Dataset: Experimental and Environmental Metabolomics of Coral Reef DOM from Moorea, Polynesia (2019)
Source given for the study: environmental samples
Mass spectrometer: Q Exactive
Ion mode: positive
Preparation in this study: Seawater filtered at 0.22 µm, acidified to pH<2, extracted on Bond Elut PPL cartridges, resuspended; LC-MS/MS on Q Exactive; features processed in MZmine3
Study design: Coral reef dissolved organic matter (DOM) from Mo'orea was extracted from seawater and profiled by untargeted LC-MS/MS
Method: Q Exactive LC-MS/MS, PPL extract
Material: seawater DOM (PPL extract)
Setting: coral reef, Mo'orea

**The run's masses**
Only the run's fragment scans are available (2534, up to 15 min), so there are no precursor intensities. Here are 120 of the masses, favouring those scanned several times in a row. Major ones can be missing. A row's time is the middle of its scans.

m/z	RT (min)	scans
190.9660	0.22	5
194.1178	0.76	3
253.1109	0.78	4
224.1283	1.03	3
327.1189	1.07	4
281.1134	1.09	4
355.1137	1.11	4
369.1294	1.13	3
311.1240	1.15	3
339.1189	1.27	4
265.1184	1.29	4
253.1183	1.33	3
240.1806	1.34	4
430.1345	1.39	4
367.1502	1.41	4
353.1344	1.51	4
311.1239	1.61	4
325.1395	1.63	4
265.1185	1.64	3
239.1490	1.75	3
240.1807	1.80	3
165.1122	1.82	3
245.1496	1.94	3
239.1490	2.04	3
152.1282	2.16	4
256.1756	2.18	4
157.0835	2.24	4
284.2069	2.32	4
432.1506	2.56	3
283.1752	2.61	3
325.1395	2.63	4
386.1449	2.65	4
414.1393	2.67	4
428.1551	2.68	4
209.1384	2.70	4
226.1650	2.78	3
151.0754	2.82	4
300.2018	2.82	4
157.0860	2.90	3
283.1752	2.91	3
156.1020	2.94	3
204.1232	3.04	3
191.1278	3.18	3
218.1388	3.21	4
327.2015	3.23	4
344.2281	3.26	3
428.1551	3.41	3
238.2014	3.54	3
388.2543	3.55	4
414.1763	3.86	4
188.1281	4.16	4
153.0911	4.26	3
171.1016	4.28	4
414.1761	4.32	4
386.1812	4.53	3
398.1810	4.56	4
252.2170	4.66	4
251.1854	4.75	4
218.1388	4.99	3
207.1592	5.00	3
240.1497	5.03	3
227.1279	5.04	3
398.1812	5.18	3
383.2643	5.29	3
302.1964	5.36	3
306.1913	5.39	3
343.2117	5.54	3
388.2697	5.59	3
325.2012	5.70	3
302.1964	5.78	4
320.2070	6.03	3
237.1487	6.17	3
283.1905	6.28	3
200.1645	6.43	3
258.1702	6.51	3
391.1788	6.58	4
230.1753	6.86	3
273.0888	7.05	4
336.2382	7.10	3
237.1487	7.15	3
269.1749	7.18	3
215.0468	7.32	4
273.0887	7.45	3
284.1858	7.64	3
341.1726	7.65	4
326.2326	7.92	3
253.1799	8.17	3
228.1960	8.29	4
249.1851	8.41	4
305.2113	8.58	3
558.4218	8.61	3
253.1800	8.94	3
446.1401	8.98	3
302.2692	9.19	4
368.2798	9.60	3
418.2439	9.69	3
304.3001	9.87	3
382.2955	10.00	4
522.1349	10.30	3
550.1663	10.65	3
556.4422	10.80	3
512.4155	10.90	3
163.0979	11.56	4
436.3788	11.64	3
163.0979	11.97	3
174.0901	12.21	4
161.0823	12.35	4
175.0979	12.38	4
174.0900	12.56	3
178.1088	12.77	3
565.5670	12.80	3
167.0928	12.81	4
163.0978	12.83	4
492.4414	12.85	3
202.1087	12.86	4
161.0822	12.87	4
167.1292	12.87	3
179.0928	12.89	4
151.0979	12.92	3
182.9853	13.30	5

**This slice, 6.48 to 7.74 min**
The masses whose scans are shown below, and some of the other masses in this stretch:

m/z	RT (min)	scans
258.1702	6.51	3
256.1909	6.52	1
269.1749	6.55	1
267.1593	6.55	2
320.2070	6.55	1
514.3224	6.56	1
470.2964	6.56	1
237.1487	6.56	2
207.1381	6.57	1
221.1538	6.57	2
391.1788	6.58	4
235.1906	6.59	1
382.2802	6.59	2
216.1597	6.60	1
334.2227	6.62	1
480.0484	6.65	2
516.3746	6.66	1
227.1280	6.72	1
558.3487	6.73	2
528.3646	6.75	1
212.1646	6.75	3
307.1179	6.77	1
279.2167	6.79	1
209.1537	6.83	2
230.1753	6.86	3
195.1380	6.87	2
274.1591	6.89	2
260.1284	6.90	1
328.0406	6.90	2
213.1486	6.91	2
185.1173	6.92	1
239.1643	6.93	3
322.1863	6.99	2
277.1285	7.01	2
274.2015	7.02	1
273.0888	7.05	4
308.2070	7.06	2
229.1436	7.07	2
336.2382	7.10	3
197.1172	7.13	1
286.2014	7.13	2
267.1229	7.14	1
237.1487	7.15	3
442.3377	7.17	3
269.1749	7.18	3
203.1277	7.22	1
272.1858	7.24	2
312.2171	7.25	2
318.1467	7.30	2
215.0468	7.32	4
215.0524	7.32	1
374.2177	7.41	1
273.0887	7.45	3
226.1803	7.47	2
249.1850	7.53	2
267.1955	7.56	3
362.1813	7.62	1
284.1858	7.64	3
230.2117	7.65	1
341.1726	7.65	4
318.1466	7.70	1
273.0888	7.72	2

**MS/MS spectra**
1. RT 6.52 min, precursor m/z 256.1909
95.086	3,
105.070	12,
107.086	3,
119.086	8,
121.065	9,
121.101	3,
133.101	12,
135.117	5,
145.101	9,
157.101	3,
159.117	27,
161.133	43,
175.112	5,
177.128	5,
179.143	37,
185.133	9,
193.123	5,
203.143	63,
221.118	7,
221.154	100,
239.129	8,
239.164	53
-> C14H26NO3+; most likely C14H22O3 as [M+NH4]+. No structure assigned.
Peaks:
- 239.164 C14H23O3+ (NH3 lost)
- 221.154 C14H21O2+ (H2O + NH3 lost)
- 203.143 C14H19O+ (2 H2O + NH3 lost)
- 193.123 C12H17O2+
- 185.133 C14H17+
- 179.143 C12H19O+ (C2H7NO2 lost)
- 177.128 C12H17O+
- 175.112 C12H15O+
- 161.133 C12H17+
- 159.117 C12H15+
- 145.101 C11H13+
- 135.117 C10H15+
- 133.101 C10H13+
- 121.065 C8H9O+
- 119.086 C9H11+
- 105.070 C8H9+

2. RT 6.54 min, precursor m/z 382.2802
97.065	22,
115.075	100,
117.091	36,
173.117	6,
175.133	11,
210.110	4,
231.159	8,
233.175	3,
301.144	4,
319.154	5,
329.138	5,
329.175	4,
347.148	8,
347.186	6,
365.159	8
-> C18H40NO7+; most likely C18H36O7 as [M+NH4]+. No structure assigned.
Chance of each structure for C18H36O7 [M+NH4]+:
- CC(O)COC(C)COC(C)COC(C)COC(C)COCC1CO1 (in silico), p=7%
- CC(O)COC(C)COCC(C)OCC(C)OCC1COC(C)(C)O1, p=4%
- CC(=O)COCC(C)OCC(C)OCC(C)OCC(C)OCC(C)O (in silico), p=3%
- other, p=86%
Peaks:
- 175.133 C9H19O3+
- 173.117 C9H17O3+
- 117.091 C6H13O2+
- 115.075 C6H11O2+
- 97.065 C6H9O+

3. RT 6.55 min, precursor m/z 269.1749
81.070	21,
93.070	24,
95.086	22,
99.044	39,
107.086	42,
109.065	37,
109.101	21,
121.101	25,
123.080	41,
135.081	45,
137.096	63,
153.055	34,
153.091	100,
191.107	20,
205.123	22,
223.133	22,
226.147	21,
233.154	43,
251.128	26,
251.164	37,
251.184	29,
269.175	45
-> Ion formula C15H25O4+; adduct and structure open.
Peaks:
- 269.175 C15H25O4+ precursor
- 251.164 C15H23O3+ (H2O lost)
- 233.154 C15H21O2+ (2 H2O lost)
- 223.133 C13H19O3+ (C2H6O lost)
- 205.123 C13H17O2+
- 191.107 C12H15O2+
- 153.091 C9H13O2+
- 153.055 C8H9O3+
- 137.096 C9H13O+
- 135.081 C9H11O+
- 123.080 C8H11O+
- 121.101 C9H13+
- 109.101 C8H13+
- 109.065 C7H9O+
- 107.086 C8H11+
- 99.044 C5H7O2+
- 95.086 C7H11+
- 93.070 C7H9+
- 81.070 C6H9+

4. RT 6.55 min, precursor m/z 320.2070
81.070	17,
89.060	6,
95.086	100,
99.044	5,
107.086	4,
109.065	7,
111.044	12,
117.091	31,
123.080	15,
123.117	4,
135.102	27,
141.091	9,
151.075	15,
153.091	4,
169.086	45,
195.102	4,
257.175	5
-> C15H30NO6+; most likely C15H26O6 as [M+NH4]+. No structure assigned.
Peaks:
- 257.175 C14H25O4+ (CH5NO2 lost)
- 169.086 C9H13O3+
- 153.091 C9H13O2+
- 151.075 C9H11O2+
- 141.091 C8H13O2+
- 135.102 C6H15O3+
- 123.117 C9H15+
- 123.080 C8H11O+
- 117.091 C6H13O2+
- 111.044 C6H7O2+
- 109.065 C7H9O+
- 99.044 C5H7O2+
- 95.086 C7H11+
- 89.060 C4H9O2+
- 81.070 C6H9+

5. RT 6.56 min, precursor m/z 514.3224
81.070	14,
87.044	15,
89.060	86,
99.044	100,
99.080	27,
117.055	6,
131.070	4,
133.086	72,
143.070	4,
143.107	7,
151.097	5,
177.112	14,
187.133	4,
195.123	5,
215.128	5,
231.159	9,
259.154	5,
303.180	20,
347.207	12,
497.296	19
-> C23H48NO11+; most likely C23H44O11 as [M+NH4]+. No structure assigned.
Peaks:
- 497.296 C23H45O11+ (NH3 lost)
- 259.154 C13H23O5+
- 231.159 C12H23O4+
- 215.128 C11H19O4+
- 195.123 C8H19O5+
- 177.112 C8H17O4+
- 151.097 C6H15O4+
- 143.107 C8H15O2+
- 133.086 C6H13O3+
- 117.055 C5H9O3+
- 99.080 C6H11O+
- 99.044 C5H7O2+
- 89.060 C4H9O2+
- 87.044 C4H7O2+
- 81.070 C6H9+

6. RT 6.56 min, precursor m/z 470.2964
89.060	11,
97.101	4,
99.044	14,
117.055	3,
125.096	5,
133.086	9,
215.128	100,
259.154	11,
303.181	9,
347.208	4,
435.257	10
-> C21H44NO10+; most likely C21H40O10 as [M+NH4]+. No structure assigned.
Peaks:
- 215.128 C11H19O4+
- 133.086 C6H13O3+
- 125.096 C8H13O+
- 99.044 C5H7O2+
- 97.101 C7H13+
- 89.060 C4H9O2+

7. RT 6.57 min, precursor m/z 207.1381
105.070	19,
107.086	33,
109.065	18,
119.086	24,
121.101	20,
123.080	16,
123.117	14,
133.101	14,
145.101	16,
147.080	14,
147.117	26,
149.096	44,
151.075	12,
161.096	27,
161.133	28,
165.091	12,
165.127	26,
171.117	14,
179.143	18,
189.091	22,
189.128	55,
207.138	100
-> Ion formula C13H19O2+; adduct and structure open.
Peaks:
- 207.138 C13H19O2+ precursor
- 189.128 C13H17O+ (H2O lost)
- 179.143 C12H19O+ (CO lost)
- 171.117 C13H15+ (2 H2O lost)
- 165.127 C11H17O+ (C2H2O lost)
- 165.091 C10H13O2+ (C3H6 lost)
- 161.133 C12H17+ (CH2O2 lost)
- 161.096 C11H13O+ (C2H6O lost)
- 151.075 C9H11O2+ (C4H8 lost)
- 149.096 C10H13O+ (C3H6O lost)
- 147.117 C11H15+ (C2H4O2 lost)
- 147.080 C10H11O+ (C3H8O lost)
- 145.101 C11H13+ (C2H6O2 lost)
- 133.101 C10H13+ (C3H6O2 lost)
- 123.117 C9H15+ (C4H4O2 lost)
- 123.080 C8H11O+ (C5H8O lost)
- 121.101 C9H13+ (C4H6O2 lost)
- 119.086 C9H11+ (C4H8O2 lost)
- 109.065 C7H9O+ (C6H10O lost)
- 107.086 C8H11+
- 105.070 C8H9+

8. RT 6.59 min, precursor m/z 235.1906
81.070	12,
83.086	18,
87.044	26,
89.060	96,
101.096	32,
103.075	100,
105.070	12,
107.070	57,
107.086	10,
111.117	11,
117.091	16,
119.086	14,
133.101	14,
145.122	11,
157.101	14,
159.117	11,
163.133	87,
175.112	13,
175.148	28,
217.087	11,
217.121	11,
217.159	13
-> C12H27O4+; most likely C12H26O4 as [M+H]+. No structure assigned.
Peaks:
- 163.133 C8H19O3+ (C4H8O lost)
- 145.122 C8H17O2+ (C4H10O2 lost)
- 133.101 C10H13+
- 119.086 C9H11+
- 117.091 C6H13O2+
- 111.117 C8H15+
- 107.086 C8H11+
- 107.070 C4H11O3+
- 105.070 C8H9+
- 103.075 C5H11O2+
- 101.096 C6H13O+
- 89.060 C4H9O2+
- 87.044 C4H7O2+
- 83.086 C6H11+
- 81.070 C6H9+

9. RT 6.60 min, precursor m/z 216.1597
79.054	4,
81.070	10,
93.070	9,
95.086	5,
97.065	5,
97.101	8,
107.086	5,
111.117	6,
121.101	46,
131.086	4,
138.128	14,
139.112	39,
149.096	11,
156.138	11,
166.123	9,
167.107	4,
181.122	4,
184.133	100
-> C11H22NO3+; most likely C11H21NO3 as [M+H]+. No structure assigned. Class: Fatty Acyls.
Peaks:
- 184.133 C10H18NO2+ (CH4O lost)
- 181.122 C11H17O2+ (H2O + NH3 lost)
- 167.107 C10H15O2+
- 166.123 C10H16NO+
- 156.138 C9H18NO+ (C2H4O2 lost)
- 149.096 C10H13O+
- 139.112 C9H15O+ (C2H7NO2 lost)
- 138.128 C9H16N+ (C2H6O3 lost)
- 131.086 C10H11+
- 121.101 C9H13+
- 111.117 C8H15+
- 107.086 C8H11+
- 97.101 C7H13+
- 97.065 C6H9O+
- 95.086 C7H11+
- 93.070 C7H9+
- 81.070 C6H9+

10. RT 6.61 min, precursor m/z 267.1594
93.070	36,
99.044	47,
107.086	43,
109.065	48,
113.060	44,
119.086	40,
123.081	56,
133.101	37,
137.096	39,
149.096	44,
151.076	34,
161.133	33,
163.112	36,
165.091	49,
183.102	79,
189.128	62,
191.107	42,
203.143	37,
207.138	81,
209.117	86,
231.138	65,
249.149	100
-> Ion formula C15H23O4+; adduct and structure open.
Peaks:
- 249.149 C15H21O3+ (H2O lost)
- 231.138 C15H19O2+ (2 H2O lost)
- 209.117 C12H17O3+ (C3H6O lost)
- 207.138 C13H19O2+ (C2H4O2 lost)
- 203.143 C14H19O+ (CH2O2 + H2O lost)
- 191.107 C12H15O2+ (C3H8O2 lost)
- 189.128 C13H17O+ (C2H6O3 lost)
- 183.102 C10H15O3+ (C5H8O lost)
- 165.091 C10H13O2+
- 163.112 C11H15O+
- 161.133 C12H17+
- 151.076 C9H11O2+
- 149.096 C10H13O+
- 137.096 C9H13O+
- 133.101 C10H13+
- 123.081 C8H11O+
- 119.086 C9H11+
- 113.060 C6H9O2+
- 109.065 C7H9O+
- 107.086 C8H11+
- 99.044 C5H7O2+
- 93.070 C7H9+

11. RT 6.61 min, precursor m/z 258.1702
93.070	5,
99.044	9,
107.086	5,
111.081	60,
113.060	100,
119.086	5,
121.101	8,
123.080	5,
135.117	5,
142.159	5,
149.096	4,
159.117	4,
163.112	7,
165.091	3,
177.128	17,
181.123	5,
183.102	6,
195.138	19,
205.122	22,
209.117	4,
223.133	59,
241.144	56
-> Ion formula C13H24NO4+; adduct and structure open.
Peaks:
- 241.144 C13H21O4+ (NH3 lost)
- 223.133 C13H19O3+ (H2O + NH3 lost)
- 205.122 C13H17O2+ (2 H2O + NH3 lost)
- 195.138 C12H19O2+ (CH5NO2 lost)
- 183.102 C10H15O3+ (C3H9NO lost)
- 181.123 C11H17O2+ (C2H7NO2 lost)
- 177.128 C12H17O+
- 163.112 C11H15O+
- 149.096 C10H13O+
- 135.117 C10H15+
- 123.080 C8H11O+
- 121.101 C9H13+
- 119.086 C9H11+
- 113.060 C6H9O2+
- 111.081 C7H11O+
- 107.086 C8H11+
- 99.044 C5H7O2+
- 93.070 C7H9+

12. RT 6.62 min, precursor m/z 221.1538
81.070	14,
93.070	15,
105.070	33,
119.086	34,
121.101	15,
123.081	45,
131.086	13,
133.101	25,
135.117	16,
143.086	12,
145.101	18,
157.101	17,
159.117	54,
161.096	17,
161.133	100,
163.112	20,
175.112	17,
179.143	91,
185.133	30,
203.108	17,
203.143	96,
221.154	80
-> Ion formula C14H21O2+; adduct and structure open.
Peaks:
- 221.154 C14H21O2+ precursor
- 203.143 C14H19O+ (H2O lost)
- 185.133 C14H17+ (2 H2O lost)
- 179.143 C12H19O+ (C2H2O lost)
- 175.112 C12H15O+ (C2H6O lost)
- 163.112 C11H15O+ (C3H6O lost)
- 161.133 C12H17+ (C2H4O2 lost)
- 161.096 C11H13O+ (C3H8O lost)
- 159.117 C12H15+ (C2H6O2 lost)
- 157.101 C12H13+
- 145.101 C11H13+ (C3H8O2 lost)
- 143.086 C11H11+
- 135.117 C10H15+ (C4H6O2 lost)
- 133.101 C10H13+ (C4H8O2 lost)
- 131.086 C10H11+ (C4H10O2 lost)
- 123.081 C8H11O+ (C6H10O lost)
- 121.101 C9H13+
- 119.086 C9H11+
- 105.070 C8H9+
- 93.070 C7H9+
- 81.070 C6H9+

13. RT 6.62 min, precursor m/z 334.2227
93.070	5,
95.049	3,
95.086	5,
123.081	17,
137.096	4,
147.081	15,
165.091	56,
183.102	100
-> Ion formula C16H32NO6+; adduct and structure open.
Peaks:
- 183.102 C10H15O3+
- 165.091 C10H13O2+
- 147.081 C10H11O+
- 123.081 C8H11O+
- 95.086 C7H11+
- 93.070 C7H9+

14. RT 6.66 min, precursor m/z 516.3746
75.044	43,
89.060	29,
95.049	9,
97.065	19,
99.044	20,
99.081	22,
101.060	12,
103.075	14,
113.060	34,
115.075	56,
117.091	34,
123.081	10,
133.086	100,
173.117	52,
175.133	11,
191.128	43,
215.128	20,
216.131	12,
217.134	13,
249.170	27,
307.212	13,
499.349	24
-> C24H54NO10+; most likely C24H50O10 as [M+NH4]+. No structure assigned.
Peaks:
- 499.349 C24H51O10+ (NH3 lost)
- 249.170 C12H25O5+
- 215.128 C11H19O4+
- 191.128 C9H19O4+
- 175.133 C9H19O3+
- 173.117 C9H17O3+
- 133.086 C6H13O3+
- 123.081 C8H11O+
- 117.091 C6H13O2+
- 115.075 C6H11O2+
- 113.060 C6H9O2+
- 103.075 C5H11O2+
- 101.060 C5H9O2+
- 99.081 C6H11O+
- 99.044 C5H7O2+
- 97.065 C6H9O+
- 95.049 C6H7O+
- 89.060 C4H9O2+
- 75.044 C3H7O2+

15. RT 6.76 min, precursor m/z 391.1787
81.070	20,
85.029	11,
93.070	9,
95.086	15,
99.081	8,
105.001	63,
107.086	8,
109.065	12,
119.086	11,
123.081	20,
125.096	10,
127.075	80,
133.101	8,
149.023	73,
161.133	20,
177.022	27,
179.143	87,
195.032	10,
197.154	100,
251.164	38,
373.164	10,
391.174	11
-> Fragments with one fitting formula: 161.133 C12H17+, 133.101 C10H13+, 127.075 C7H11O2+, 125.096 C8H13O+, 123.081 C8H11O+, 119.086 C9H11+, 109.065 C7H9O+, 107.086 C8H11+, 99.081 C6H11O+, 95.086 C7H11+, 93.070 C7H9+, 85.029 C4H5O2+, 81.070 C6H9+. Formula candidates: C18H31O7S+ 0.33.

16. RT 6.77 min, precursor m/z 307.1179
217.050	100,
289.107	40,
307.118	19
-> C16H19O6+; most likely C16H18O6 as [M+H]+. No structure assigned.
Peaks:
- 307.118 C16H19O6+ precursor
- 289.107 C16H17O5+ (H2O lost)
- 217.050 C12H9O4+ (C4H10O2 lost)

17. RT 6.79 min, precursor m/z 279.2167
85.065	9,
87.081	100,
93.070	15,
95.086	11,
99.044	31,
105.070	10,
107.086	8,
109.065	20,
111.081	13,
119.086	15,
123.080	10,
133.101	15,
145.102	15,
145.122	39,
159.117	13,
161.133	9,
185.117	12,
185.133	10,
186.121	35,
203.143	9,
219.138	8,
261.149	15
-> C14H31O5+; most likely C14H30O5 as [M+H]+. No structure assigned.
Chance of each structure for C14H30O5 [M+H]+:
- CCOCC(C)OCC(C)OCC(C)OCC(C)O, p=12%
- 2-[2-[2-(2-ethoxypropoxy)propoxy]propoxy]propan-1-ol, CCOC(C)COC(C)COC(C)COC(C)CO, p=10%
- other, p=78%
Peaks:
- 161.133 C12H17+
- 145.122 C8H17O2+
- 145.102 C11H13+
- 133.101 C10H13+
- 123.080 C8H11O+
- 119.086 C9H11+
- 111.081 C7H11O+
- 109.065 C7H9O+
- 107.086 C8H11+
- 105.070 C8H9+
- 99.044 C5H7O2+
- 95.086 C7H11+
- 93.070 C7H9+
- 87.081 C5H11O+
- 85.065 C5H9O+

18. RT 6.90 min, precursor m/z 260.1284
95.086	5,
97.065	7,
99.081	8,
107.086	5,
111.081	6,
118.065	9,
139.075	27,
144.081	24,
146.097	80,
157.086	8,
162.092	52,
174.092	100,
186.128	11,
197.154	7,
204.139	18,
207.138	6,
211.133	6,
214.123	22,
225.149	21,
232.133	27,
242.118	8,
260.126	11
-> Ion formula C15H18NO3+; adduct and structure open.
Peaks:
- 260.126 C15H18NO3+ precursor
- 242.118 C15H16NO2+ (H2O lost)
- 232.133 C14H18NO2+ (CO lost)
- 214.123 C14H16NO+ (CH2O2 lost)
- 204.139 C13H18NO+ (C2O2 lost)
- 186.128 C13H16N+ (C2H2O3 lost)
- 174.092 C11H12NO+ (C4H6O2 lost)
- 162.092 C10H12NO+ (C5H6O2 lost)
- 157.086 C8H13O3+
- 146.097 C10H12N+
- 144.081 C10H10N+
- 139.075 C8H11O2+
- 118.065 C8H8N+
- 111.081 C7H11O+
- 107.086 C8H11+
- 99.081 C6H11O+
- 97.065 C6H9O+
- 95.086 C7H11+

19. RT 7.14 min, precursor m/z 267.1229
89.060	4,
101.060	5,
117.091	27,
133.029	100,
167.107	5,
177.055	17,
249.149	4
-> C14H19O5+; most likely C14H18O5 as [M+H]+. No structure assigned.
Peaks:
- 177.055 C10H9O3+ (C4H10O2 lost)
- 167.107 C10H15O2+
- 133.029 C8H5O2+
- 117.091 C6H13O2+
- 101.060 C5H9O2+

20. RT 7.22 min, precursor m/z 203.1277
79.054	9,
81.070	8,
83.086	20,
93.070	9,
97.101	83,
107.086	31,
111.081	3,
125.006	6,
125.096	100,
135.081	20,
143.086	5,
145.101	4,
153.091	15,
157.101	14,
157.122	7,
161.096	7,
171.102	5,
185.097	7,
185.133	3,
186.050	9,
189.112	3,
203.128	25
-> Level 3: related to the [M+H]+ ion of Azelaic acid, O=C(O)CCCCCCCC(=O)O, with +CH2 (+14.0157 Da). (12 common, 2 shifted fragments) Likely C10H18O4, observed as [M+H]+. Treat the relationship as a lead only.
Peaks:
- 203.128 C10H19O4+ precursor
- 189.112 C9H17O4+ (CH2 lost)
- 171.102 C9H15O3+ (CH4O lost)
- 157.122 C9H17O2+ (CH2O2 lost)
- 153.091 C9H13O2+
- 135.081 C9H11O+
- 125.096 C8H13O+ (C2H6O3 lost)
- 111.081 C7H11O+ (C3H8O3 lost)
- 107.086 C8H11+
- 97.101 C7H13+
- 93.070 C7H9+
- 83.086 C6H11+
- 81.070 C6H9+
- 79.054 C6H7+

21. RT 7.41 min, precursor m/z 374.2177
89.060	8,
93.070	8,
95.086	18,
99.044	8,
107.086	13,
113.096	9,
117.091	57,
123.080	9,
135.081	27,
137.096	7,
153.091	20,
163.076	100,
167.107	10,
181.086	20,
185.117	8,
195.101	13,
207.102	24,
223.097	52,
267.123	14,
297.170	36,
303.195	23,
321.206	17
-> C18H32NO7+; most likely C18H28O7 as [M+NH4]+. No structure assigned.
Peaks:
- 297.170 C16H25O5+ (C2H7NO2 lost)
- 195.101 C11H15O3+
- 185.117 C10H17O3+
- 181.086 C10H13O3+
- 167.107 C10H15O2+
- 163.076 C10H11O2+
- 153.091 C9H13O2+
- 137.096 C9H13O+
- 135.081 C9H11O+
- 123.080 C8H11O+
- 117.091 C6H13O2+
- 113.096 C7H13O+
- 107.086 C8H11+
- 99.044 C5H7O2+
- 95.086 C7H11+
- 93.070 C7H9+
- 89.060 C4H9O2+

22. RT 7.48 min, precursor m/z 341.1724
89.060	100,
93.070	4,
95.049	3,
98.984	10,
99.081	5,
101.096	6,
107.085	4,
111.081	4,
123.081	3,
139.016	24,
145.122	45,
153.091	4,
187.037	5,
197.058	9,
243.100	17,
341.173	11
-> Ion formula probably C14H30O7P+.
Peaks:
- 341.173 C14H30O7P+ precursor
- 243.100 C8H20O6P+ (C6H10O lost)
- 197.058 C6H14O5P+
- 187.037 C4H12O6P+
- 145.122 C8H17O2+
- 139.016 C3H8O4P+
- 101.096 C6H13O+
- 99.081 C6H11O+
- 98.984 H4O4P+
- 89.060 C4H9O2+

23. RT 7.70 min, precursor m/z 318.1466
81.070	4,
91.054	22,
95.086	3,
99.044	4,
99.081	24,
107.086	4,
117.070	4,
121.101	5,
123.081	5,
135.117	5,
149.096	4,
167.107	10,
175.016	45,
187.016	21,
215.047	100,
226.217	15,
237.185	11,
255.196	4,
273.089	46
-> Neutral losses: C2H7N to 273.089. Fragments with one fitting formula: 167.107 C10H15O2+, 123.081 C8H11O+, 99.081 C6H11O+, 91.054 C7H7+. Formula candidates: C14H25NO5P+ 0.42.

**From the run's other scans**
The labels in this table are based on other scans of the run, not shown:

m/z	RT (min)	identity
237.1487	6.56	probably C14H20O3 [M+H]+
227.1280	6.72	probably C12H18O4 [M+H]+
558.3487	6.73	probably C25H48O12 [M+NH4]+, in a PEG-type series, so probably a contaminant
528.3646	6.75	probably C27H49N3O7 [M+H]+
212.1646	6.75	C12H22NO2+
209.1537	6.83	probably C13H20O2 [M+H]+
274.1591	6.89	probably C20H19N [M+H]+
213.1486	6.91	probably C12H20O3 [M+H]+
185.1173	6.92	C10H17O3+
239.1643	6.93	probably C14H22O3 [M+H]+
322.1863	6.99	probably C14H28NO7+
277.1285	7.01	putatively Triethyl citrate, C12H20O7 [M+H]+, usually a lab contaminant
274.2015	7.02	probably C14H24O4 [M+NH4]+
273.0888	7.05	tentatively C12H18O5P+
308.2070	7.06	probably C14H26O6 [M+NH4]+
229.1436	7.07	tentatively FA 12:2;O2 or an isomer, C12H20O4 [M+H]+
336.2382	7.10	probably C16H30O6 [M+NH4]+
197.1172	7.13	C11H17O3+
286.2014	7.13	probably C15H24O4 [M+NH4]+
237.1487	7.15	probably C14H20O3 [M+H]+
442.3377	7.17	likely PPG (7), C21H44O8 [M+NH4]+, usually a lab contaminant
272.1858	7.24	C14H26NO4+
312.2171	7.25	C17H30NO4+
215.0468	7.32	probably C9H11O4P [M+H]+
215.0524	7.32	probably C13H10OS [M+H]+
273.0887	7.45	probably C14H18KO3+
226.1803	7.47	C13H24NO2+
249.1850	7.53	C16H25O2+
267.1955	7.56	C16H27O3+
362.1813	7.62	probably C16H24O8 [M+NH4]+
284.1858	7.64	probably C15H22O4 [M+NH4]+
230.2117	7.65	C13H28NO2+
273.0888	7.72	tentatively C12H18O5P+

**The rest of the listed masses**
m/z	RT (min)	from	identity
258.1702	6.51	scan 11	C13H24NO4+
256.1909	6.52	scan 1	probably C14H22O3 [M+NH4]+
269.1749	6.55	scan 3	C15H25O4+
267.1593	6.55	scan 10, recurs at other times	C15H23O4+ (perhaps background, or a peak's tail)
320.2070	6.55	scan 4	probably C15H26O6 [M+NH4]+
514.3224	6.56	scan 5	probably C23H44O11 [M+NH4]+, in a PEG-type series, so probably a contaminant
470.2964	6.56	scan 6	probably C21H40O10 [M+NH4]+, in a PEG-type series, so probably a contaminant
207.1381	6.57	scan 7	C13H19O2+
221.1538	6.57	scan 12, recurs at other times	C14H21O2+ (perhaps background, or a peak's tail)
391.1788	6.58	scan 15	unlabelled
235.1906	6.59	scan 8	probably C12H26O4 [M+H]+
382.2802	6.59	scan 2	probably C18H36O7 [M+NH4]+
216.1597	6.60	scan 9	probably C11H21NO3 [M+H]+
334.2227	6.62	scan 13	C16H32NO6+
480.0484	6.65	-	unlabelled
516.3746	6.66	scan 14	probably C24H50O10 [M+NH4]+
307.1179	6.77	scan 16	probably C16H18O6 [M+H]+
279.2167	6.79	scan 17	probably C14H30O5 [M+H]+
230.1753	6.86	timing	probably [M+NH4]+ of the molecule that gives 213.1486 (C12H20O3)
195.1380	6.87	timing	probably [M+H-H2O]+ of the molecule that gives 213.1486 (C12H20O3)
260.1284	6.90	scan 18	C15H18NO3+
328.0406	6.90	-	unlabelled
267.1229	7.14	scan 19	probably C14H18O5 [M+H]+
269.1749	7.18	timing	probably [M+H]+ of the molecule that gives 286.2014 (C15H24O4)
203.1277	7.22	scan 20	probably C10H18O4 [M+H]+
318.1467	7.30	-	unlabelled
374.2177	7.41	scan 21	probably C18H28O7 [M+NH4]+
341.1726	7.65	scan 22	tentatively C14H30O7P+
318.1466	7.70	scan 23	unlabelled

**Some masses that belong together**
- At 6.91 min, 3 masses probably come from one molecule, C12H20O3: 213.1486 [M+H]+, 230.1753 [M+NH4]+ and 195.1380 [M+H-H2O]+.
- At 7.13 min, 2 masses probably come from one molecule, C15H24O4: 286.2014 [M+NH4]+ and 269.1749 [M+H]+.